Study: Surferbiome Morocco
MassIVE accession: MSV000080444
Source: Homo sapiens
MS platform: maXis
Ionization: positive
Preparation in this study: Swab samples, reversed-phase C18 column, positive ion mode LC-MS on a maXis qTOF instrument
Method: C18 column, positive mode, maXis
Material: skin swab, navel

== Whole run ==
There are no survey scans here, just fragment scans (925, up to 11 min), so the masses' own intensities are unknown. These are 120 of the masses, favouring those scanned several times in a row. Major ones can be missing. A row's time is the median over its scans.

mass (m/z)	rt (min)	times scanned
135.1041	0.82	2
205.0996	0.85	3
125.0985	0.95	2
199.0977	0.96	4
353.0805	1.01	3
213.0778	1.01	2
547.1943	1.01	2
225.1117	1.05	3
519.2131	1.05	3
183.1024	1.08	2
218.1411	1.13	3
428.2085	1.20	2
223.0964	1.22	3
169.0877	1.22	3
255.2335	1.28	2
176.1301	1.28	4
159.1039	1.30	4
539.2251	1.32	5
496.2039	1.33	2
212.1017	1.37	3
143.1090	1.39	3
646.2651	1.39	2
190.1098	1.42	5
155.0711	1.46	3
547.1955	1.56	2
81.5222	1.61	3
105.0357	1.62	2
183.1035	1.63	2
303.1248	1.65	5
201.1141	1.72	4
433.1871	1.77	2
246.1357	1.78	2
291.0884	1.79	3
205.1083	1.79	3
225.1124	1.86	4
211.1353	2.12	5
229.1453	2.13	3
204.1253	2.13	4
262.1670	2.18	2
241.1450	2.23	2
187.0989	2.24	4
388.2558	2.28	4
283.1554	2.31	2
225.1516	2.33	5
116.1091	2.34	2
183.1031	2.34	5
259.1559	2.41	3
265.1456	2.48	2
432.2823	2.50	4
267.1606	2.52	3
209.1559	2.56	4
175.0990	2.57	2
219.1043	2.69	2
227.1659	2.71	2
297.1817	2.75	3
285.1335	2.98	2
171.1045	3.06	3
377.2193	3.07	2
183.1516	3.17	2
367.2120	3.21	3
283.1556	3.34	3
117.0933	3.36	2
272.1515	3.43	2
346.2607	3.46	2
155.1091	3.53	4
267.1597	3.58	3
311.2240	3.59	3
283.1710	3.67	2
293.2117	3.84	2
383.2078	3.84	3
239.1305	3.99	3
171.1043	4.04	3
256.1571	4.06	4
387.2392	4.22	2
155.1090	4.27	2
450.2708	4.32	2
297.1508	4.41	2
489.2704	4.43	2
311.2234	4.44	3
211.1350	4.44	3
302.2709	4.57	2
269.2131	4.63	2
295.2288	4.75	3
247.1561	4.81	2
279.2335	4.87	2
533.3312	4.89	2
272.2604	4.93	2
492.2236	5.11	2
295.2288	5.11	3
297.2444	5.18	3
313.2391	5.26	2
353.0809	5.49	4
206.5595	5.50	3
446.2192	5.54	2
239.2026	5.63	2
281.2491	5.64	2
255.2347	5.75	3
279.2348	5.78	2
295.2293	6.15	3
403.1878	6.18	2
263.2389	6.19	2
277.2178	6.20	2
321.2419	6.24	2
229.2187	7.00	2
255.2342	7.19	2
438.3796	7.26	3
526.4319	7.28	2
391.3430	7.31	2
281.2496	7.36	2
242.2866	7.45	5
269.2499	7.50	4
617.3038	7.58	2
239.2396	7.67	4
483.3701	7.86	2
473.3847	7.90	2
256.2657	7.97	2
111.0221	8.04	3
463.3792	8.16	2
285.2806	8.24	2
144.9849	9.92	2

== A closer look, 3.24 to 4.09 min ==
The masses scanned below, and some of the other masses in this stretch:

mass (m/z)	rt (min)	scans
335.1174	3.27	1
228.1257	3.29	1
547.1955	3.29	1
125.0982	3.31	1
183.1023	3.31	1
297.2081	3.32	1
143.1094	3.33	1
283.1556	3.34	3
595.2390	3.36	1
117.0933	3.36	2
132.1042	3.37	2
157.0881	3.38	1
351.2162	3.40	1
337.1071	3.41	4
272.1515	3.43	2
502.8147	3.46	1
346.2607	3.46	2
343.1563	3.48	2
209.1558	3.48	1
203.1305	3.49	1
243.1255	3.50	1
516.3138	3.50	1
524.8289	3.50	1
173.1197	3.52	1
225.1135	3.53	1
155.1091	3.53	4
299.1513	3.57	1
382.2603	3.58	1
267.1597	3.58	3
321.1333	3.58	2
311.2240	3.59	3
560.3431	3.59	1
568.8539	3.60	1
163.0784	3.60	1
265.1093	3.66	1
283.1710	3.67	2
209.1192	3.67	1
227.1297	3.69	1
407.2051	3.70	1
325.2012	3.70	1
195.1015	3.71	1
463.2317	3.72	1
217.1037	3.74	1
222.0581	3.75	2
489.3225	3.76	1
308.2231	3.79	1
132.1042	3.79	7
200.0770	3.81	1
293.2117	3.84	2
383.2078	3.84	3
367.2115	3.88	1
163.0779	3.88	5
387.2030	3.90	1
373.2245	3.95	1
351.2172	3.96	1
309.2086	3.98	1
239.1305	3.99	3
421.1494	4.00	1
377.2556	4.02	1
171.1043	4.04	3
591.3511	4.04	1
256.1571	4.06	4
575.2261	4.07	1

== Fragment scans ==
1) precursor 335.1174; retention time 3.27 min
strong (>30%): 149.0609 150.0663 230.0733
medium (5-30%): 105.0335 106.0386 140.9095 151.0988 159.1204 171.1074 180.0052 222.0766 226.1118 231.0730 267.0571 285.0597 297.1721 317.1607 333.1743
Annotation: Losses from the precursor: C5H8 to 267.0571.

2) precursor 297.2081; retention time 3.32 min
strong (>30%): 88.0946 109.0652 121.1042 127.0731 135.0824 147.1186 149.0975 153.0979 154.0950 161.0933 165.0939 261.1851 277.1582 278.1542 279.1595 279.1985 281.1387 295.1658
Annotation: Best ion formula, uncertain: C17H29O4+. This spectrum alone may not be enough to confirm it. Much of the strong signal is not assigned to this ion.

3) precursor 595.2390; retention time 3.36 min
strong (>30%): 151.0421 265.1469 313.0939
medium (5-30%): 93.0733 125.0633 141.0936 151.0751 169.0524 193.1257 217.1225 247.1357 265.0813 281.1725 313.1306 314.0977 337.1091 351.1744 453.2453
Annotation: Fragments with one fitting formula: 141.0936 C8H13O2+. Candidate ion formulas, none certain: C24H39N2O15+, score 0.17.

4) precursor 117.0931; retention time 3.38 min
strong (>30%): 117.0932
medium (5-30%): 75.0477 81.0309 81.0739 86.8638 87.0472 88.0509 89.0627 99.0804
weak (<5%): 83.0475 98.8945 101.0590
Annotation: Ion formula C6H13O2+; adduct and structure open. This scan alone may not settle the call.

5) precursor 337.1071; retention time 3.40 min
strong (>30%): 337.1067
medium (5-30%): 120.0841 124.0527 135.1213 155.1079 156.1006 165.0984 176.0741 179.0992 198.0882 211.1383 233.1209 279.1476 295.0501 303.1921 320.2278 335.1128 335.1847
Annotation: Best ion formula, uncertain: C18H18NaO5+. This scan alone may not settle the call.

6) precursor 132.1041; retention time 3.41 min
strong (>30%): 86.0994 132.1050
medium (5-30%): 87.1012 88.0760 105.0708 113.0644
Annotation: Losses from the precursor: CH2O2 to 86.0994. Fragments with one fitting formula: 88.0760 C4H10NO+.

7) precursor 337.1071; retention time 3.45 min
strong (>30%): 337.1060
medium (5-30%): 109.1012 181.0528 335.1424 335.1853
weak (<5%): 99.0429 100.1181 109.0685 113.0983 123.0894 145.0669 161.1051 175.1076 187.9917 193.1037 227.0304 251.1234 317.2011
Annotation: Best ion formula, uncertain: C18H18NaO5+. This ion alone may not settle the call.

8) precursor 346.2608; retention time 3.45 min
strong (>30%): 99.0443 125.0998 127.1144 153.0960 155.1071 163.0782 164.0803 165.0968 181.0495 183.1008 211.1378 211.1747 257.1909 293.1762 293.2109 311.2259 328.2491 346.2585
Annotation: Best ion formula, uncertain: C18H36NO5+.

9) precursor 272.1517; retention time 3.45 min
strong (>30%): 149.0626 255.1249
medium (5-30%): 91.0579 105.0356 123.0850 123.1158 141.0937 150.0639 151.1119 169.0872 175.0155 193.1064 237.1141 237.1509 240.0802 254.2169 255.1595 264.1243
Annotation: Tentatively 2-[2-(2-hydroxyethoxy)ethoxy]ethyl benzoate, O=C(OCCOCCOCCO)c1ccccc1 (C13H18O5, [M+NH4]+). (p = 0.69). Likely class: Benzene and substituted derivatives. This scan alone may not settle the call.
Peaks:
105.0356 C7H5O+
141.0937 C8H13O2+
149.0626 C9H9O2+
151.1119 C10H15O+
169.0872 C9H13O3+
237.1141 C13H17O4+
255.1249 C13H19O5+
Possible structures for C13H18O5 [M+NH4]+ (probability):
2-[2-(2-hydroxyethoxy)ethoxy]ethyl benzoate, O=C(OCCOCCOCCO)c1ccccc1 0.69
none of these 0.31

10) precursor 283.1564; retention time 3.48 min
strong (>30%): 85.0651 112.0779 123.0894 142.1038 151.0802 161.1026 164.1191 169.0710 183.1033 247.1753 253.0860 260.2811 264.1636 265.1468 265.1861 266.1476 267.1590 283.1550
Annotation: Best ion formula, uncertain: C15H23O5+. This scan alone may not settle the call. Much of the strong signal is not assigned to this ion.

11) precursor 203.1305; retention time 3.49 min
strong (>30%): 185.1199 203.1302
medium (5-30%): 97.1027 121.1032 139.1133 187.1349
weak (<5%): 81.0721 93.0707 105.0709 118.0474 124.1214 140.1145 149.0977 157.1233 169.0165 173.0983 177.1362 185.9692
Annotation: Ion C10H19O4+, likely [M+H]+ of C10H18O4; structure open. (p = 0.93). Likely class: Fatty Acyls.
Peaks:
81.0721 C6H9+
93.0707 C7H9+
97.1027 C7H13+
105.0709 C8H9+
121.1032 C9H13+
139.1133 C9H15O+
149.0977 C10H13O+
157.1233 C9H17O2+
185.1199 C10H17O3+
203.1302 precursor
Possible structures for C10H18O4 [M+H]+ (probability):
Sebacic acid, O=C(O)CCCCCCCCC(=O)O 0.47
none of these 0.53

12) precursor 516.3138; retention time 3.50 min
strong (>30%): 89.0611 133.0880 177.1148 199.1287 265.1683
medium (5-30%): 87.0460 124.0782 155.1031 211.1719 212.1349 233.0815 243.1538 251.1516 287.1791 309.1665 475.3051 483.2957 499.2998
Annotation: Fragments with one fitting formula: 124.0782 C7H10NO+, 89.0611 C4H9O2+, 87.0460 C4H7O2+.

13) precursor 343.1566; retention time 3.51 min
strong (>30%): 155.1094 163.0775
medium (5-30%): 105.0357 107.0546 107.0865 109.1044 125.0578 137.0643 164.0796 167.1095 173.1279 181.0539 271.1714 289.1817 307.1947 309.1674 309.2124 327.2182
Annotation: Ion C20H23O5+, likely [M+H]+ of C20H22O5; structure open. (p = 0.81).
Peaks:
105.0357 C7H5O+
107.0865 C8H11+
155.1094 C9H15O2+
163.0775 C10H11O2+
167.1095 C10H15O2+
271.1714 C18H23O2+
Possible structures for C20H22O5 [M+H]+ (probability):
Di(propylene glycol) dibenzoate, CC(COCC(C)OC(=O)c1ccccc1)OC(=O)c1ccccc1 0.21
none of these 0.79

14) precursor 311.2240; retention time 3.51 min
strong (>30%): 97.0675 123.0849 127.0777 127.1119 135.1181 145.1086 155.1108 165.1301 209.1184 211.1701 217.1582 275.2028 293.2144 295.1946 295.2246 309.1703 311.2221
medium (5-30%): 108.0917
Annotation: Best ion formula, uncertain: C18H31O4+.

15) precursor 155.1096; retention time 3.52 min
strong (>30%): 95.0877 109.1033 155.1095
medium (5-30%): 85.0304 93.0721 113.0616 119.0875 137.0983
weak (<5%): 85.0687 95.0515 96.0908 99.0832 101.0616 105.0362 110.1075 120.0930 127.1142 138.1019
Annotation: Ion C9H15O2+, likely [M+H]+ of C9H14O2; structure open. (p = 0.89).
Peaks:
85.0304 C4H5O2+
93.0721 C7H9+
95.0515 C6H7O+
95.0877 C7H11+
101.0616 C5H9O2+
109.1033 C8H13+
113.0616 C6H9O2+
119.0875 C9H11+
127.1142 C8H15O+
137.0983 C9H13O+
155.1095 precursor
Possible structures for C9H14O2 [M+H]+ (probability):
5-pent-1-enyloxolan-2-one, CCCC=CC1CCC(=O)O1 0.14
5-(3-methylbut-1-enyl)oxolan-2-one, CC(C)C=CC1CCC(=O)O1 0.04
none of these 0.82

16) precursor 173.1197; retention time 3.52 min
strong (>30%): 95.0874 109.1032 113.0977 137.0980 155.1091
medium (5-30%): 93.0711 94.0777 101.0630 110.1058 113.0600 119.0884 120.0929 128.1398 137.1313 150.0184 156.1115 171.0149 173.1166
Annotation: Ion C9H17O3+, likely [M+H]+ of C9H16O3; structure open. (p = 0.89).
Peaks:
93.0711 C7H9+
95.0874 C7H11+
109.1032 C8H13+
113.0600 C6H9O2+
113.0977 C7H13O+
137.0980 C9H13O+
155.1091 C9H15O2+

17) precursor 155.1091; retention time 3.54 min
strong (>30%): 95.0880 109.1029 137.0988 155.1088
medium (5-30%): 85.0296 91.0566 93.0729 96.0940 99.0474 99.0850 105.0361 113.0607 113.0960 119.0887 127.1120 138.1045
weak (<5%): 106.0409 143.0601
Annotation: Comes out with scan 16, and the two masses fit one molecule, C9H16O3, as [M+H]+ there and [M+H-H2O]+ here. The ion is then C9H15O2+.
Peaks:
85.0296 C4H5O2+
91.0566 C7H7+
95.0880 C7H11+
109.1029 C8H13+
113.0607 C6H9O2+
113.0960 C7H13O+
127.1120 C8H15O+
137.0988 C9H13O+
155.1088 precursor

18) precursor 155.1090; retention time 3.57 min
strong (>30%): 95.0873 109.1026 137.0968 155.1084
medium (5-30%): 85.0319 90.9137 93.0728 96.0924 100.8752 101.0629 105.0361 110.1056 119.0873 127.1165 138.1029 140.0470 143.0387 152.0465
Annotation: Comes out with scan 16, and together they fit one molecule, C9H16O3, as [M+H]+ there and [M+H-H2O]+ here. The ion is then C9H15O2+.

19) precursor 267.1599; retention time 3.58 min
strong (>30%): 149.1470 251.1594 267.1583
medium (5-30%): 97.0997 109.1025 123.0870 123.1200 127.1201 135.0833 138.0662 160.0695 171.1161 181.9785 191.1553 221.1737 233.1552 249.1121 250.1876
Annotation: Best ion formula, uncertain: C15H23O4+. This scan alone may not settle the call.

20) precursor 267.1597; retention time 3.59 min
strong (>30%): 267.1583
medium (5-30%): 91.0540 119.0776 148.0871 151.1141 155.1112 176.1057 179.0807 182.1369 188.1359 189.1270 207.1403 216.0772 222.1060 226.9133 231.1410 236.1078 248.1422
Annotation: Best ion formula, uncertain: C15H23O4+. Much of the strong signal is not assigned to this ion.

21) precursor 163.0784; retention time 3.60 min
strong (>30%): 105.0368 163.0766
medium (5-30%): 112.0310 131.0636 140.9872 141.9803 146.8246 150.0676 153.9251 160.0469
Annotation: Best ion formula, uncertain: C10H11O2+. This scan alone may not settle the call. Much of the strong signal is not assigned to this ion.

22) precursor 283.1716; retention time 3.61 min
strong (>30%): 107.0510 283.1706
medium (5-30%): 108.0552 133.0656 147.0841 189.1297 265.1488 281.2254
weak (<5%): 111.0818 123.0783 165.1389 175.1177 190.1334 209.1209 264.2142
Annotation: Best ion formula, uncertain: C19H23O2+. This scan alone may not settle the call. (p = 0.80).
Peaks:
107.0510 C7H7O+
133.0656 C9H9O+
189.1297 C13H17O+
283.1706 precursor

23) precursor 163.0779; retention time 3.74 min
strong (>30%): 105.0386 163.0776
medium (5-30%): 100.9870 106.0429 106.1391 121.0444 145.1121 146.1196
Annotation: Best ion formula, uncertain: C10H11O2+. This scan alone may not settle the call.

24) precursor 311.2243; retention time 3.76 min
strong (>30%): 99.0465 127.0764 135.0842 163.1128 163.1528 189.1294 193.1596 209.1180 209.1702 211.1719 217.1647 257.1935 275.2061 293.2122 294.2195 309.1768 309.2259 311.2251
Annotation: Best ion formula, uncertain: C18H31O4+. (p = 0.89).
Peaks:
99.0465 C5H7O2+
127.0764 C7H11O2+
163.1128 C11H15O+
193.1596 C13H21O+
209.1180 C12H17O3+
211.1719 C13H23O2+
257.1935 C18H25O+
293.2122 C18H29O3+
311.2251 precursor

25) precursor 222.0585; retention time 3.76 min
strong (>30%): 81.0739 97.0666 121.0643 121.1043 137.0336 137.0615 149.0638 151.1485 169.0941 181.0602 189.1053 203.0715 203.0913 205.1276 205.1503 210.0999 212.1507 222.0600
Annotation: Best ion formula, uncertain: C9H13NNaO2S+. This ion alone may not settle the call. Much of the strong signal is not assigned to this ion.

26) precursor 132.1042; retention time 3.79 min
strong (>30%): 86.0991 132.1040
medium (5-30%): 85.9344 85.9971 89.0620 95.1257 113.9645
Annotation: Ion formula C6H14NO2+; adduct and structure open. This scan alone may not settle the call.

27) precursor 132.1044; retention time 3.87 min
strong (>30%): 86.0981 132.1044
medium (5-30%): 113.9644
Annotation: Ion C6H14NO2+, likely [M+H]+ of C6H13NO2; structure open. (p = 0.99). Likely class: Carboxylic acids and derivatives.
Peaks:
86.0981 C5H12N+
132.1044 precursor
Possible structures for C6H13NO2 [M+H]+ (probability):
Leucine, CC(C)CC(N)C(=O)O 0.25
Isoleucine, CCC(C)C(N)C(=O)O 0.11
none of these 0.64

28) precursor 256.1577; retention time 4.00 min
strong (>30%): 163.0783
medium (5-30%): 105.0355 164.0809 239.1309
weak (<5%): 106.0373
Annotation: Ion C13H22NO4+, likely [M+NH4]+ of C13H18O4; structure open. (p = 0.98). Likely class: Benzene and substituted derivatives.
Peaks:
105.0355 C7H5O+
163.0783 C10H11O2+
239.1309 C13H19O4+
Possible structures for C13H18O4 [M+NH4]+ (probability):
1-(1-hydroxypropan-2-yloxy)propan-2-yl benzoate, CC(CO)OCC(C)OC(=O)c1ccccc1 0.13
1-(2-hydroxypropoxy)propan-2-yl benzoate, CC(O)COCC(C)OC(=O)c1ccccc1 0.10
2-(2-hydroxypropoxy)propyl benzoate, CC(O)COC(C)COC(=O)c1ccccc1 0.08
2-(1-hydroxypropan-2-yloxy)propyl benzoate, CC(CO)OC(C)COC(=O)c1ccccc1 0.05
none of these 0.64

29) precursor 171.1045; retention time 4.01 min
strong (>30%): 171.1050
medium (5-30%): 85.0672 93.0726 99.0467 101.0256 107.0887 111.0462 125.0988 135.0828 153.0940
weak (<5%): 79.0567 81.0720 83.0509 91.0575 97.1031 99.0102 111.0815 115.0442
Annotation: Ion C9H15O3+, likely [M+H]+ of C9H14O3; structure open. (p = 0.95).
Peaks:
81.0720 C6H9+
83.0509 C5H7O+
85.0672 C5H9O+
97.1031 C7H13+
99.0102 C4H3O3+
101.0256 C4H5O3+
111.0462 C6H7O2+
111.0815 C7H11O+
125.0988 C8H13O+
135.0828 C9H11O+
153.0940 C9H13O2+
171.1050 precursor

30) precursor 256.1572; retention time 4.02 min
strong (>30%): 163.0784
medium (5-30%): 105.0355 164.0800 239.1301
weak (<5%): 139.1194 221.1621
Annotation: Ion C13H22NO4+, likely [M+NH4]+ of C13H18O4; structure open. (p = 0.94). Likely class: Benzene and substituted derivatives.
Peaks:
105.0355 C7H5O+
163.0784 C10H11O2+
239.1301 C13H19O4+
Possible structures for C13H18O4 [M+NH4]+ (probability):
1-(2-hydroxypropoxy)propan-2-yl benzoate, CC(O)COCC(C)OC(=O)c1ccccc1 0.28
1-(1-hydroxypropan-2-yloxy)propan-2-yl benzoate, CC(CO)OCC(C)OC(=O)c1ccccc1 0.09
2-(2-hydroxypropoxy)propyl benzoate, CC(O)COC(C)COC(=O)c1ccccc1 0.07
2-(1-hydroxypropan-2-yloxy)propyl benzoate, CC(CO)OC(C)COC(=O)c1ccccc1 0.03
none of these 0.53

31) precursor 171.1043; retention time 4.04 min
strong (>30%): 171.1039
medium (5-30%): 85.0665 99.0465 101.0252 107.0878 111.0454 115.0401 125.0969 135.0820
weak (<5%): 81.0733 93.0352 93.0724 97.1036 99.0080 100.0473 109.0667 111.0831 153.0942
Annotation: Ion C9H15O3+, likely [M+H]+ of C9H14O3; structure open. (p = 0.93).
Peaks:
85.0665 C5H9O+
93.0352 C6H5O+
93.0724 C7H9+
97.1036 C7H13+
99.0080 C4H3O3+
99.0465 C5H7O2+
101.0252 C4H5O3+
107.0878 C8H11+
109.0667 C7H9O+
111.0454 C6H7O2+
111.0831 C7H11O+
115.0401 C5H7O3+
125.0969 C8H13O+
135.0820 C9H11O+
171.1039 precursor

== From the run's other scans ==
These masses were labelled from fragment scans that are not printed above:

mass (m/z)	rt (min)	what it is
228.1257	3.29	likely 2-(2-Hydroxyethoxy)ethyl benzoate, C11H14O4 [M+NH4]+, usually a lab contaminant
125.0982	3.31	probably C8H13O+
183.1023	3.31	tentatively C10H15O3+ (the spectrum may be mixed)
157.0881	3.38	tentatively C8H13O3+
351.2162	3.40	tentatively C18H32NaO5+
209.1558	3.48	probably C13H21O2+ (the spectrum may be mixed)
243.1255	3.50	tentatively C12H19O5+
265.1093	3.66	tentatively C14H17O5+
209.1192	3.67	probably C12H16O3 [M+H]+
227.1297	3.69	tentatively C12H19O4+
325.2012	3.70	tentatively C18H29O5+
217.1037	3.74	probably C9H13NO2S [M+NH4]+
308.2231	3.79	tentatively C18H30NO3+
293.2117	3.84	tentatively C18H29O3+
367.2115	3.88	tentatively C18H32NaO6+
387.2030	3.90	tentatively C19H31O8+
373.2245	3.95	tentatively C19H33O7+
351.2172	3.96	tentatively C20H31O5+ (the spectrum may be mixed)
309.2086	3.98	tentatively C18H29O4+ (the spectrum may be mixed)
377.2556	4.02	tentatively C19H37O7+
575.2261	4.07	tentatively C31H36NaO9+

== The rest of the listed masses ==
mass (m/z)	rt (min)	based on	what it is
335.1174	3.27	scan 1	unknown
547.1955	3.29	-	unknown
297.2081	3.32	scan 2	tentatively C17H29O4+ (the spectrum may be mixed)
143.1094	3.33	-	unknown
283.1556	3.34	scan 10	tentatively C15H23O5+ (the spectrum may be mixed)
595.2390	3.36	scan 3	unknown
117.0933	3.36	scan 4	probably C6H13O2+
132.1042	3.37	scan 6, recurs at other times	unknown (perhaps background, or a peak's tail)
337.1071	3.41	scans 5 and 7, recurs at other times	tentatively C18H18NaO5+ (perhaps background, or a peak's tail)
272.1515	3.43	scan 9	tentatively 2-[2-(2-hydroxyethoxy)ethoxy]ethyl benzoate, C13H18O5 [M+NH4]+, usually a lab contaminant
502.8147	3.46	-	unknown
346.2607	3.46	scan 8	tentatively C18H36NO5+
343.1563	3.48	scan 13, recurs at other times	probably C20H22O5 [M+H]+ (perhaps background, or a peak's tail)
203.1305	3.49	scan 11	probably C10H18O4 [M+H]+
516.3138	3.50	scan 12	unknown
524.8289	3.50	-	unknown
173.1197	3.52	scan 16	probably C9H16O3 [M+H]+
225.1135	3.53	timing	probably [M+Na]+ of the molecule that gives 203.1305 (C10H18O4)
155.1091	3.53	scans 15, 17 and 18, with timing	probably [M+H-H2O]+ of the molecule that gives 173.1197 (C9H16O3)
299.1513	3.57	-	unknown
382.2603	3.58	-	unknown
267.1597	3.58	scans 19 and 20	tentatively C15H23O4+
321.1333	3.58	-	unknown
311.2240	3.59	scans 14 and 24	tentatively C18H31O4+
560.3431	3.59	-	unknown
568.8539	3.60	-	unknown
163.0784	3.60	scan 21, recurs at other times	tentatively C10H11O2+ (the spectrum may be mixed) (perhaps background, or a peak's tail)
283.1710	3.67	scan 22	tentatively C19H23O2+
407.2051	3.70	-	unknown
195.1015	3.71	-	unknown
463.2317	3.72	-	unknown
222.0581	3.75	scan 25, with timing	probably [M+Na]+ of the molecule that gives 217.1037 (C9H13NO2S)
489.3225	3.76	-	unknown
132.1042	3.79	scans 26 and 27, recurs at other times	probably C6H13NO2 [M+H]+ (perhaps background, or a peak's tail)
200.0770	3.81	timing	probably [M+H]+ of the molecule that gives 217.1037 (C9H13NO2S)
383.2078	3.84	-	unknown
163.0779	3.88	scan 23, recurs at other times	tentatively C10H11O2+ (perhaps background, or a peak's tail)
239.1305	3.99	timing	probably [M+H]+ of the molecule that gives 256.1571 (C13H18O4)
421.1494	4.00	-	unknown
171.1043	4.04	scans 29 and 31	probably C9H14O3 [M+H]+
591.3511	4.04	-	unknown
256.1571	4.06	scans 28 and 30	probably C13H18O4 [M+NH4]+

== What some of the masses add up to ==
- At 3.49 min, 2 masses probably come from one molecule, C10H18O4: 203.1305 [M+H]+ and 225.1135 [M+Na]+.
- At 3.52 min, 2 masses probably come from one molecule, C9H16O3: 173.1197 [M+H]+ and 155.1091 [M+H-H2O]+.
- At 3.74 min, 3 masses probably come from one molecule, C9H13NO2S: 217.1037 [M+NH4]+, 200.0770 [M+H]+ and 222.0581 [M+Na]+.
- At 4.06 min, 2 masses probably come from one molecule, C13H18O4: 256.1571 [M+NH4]+ and 239.1305 [M+H]+.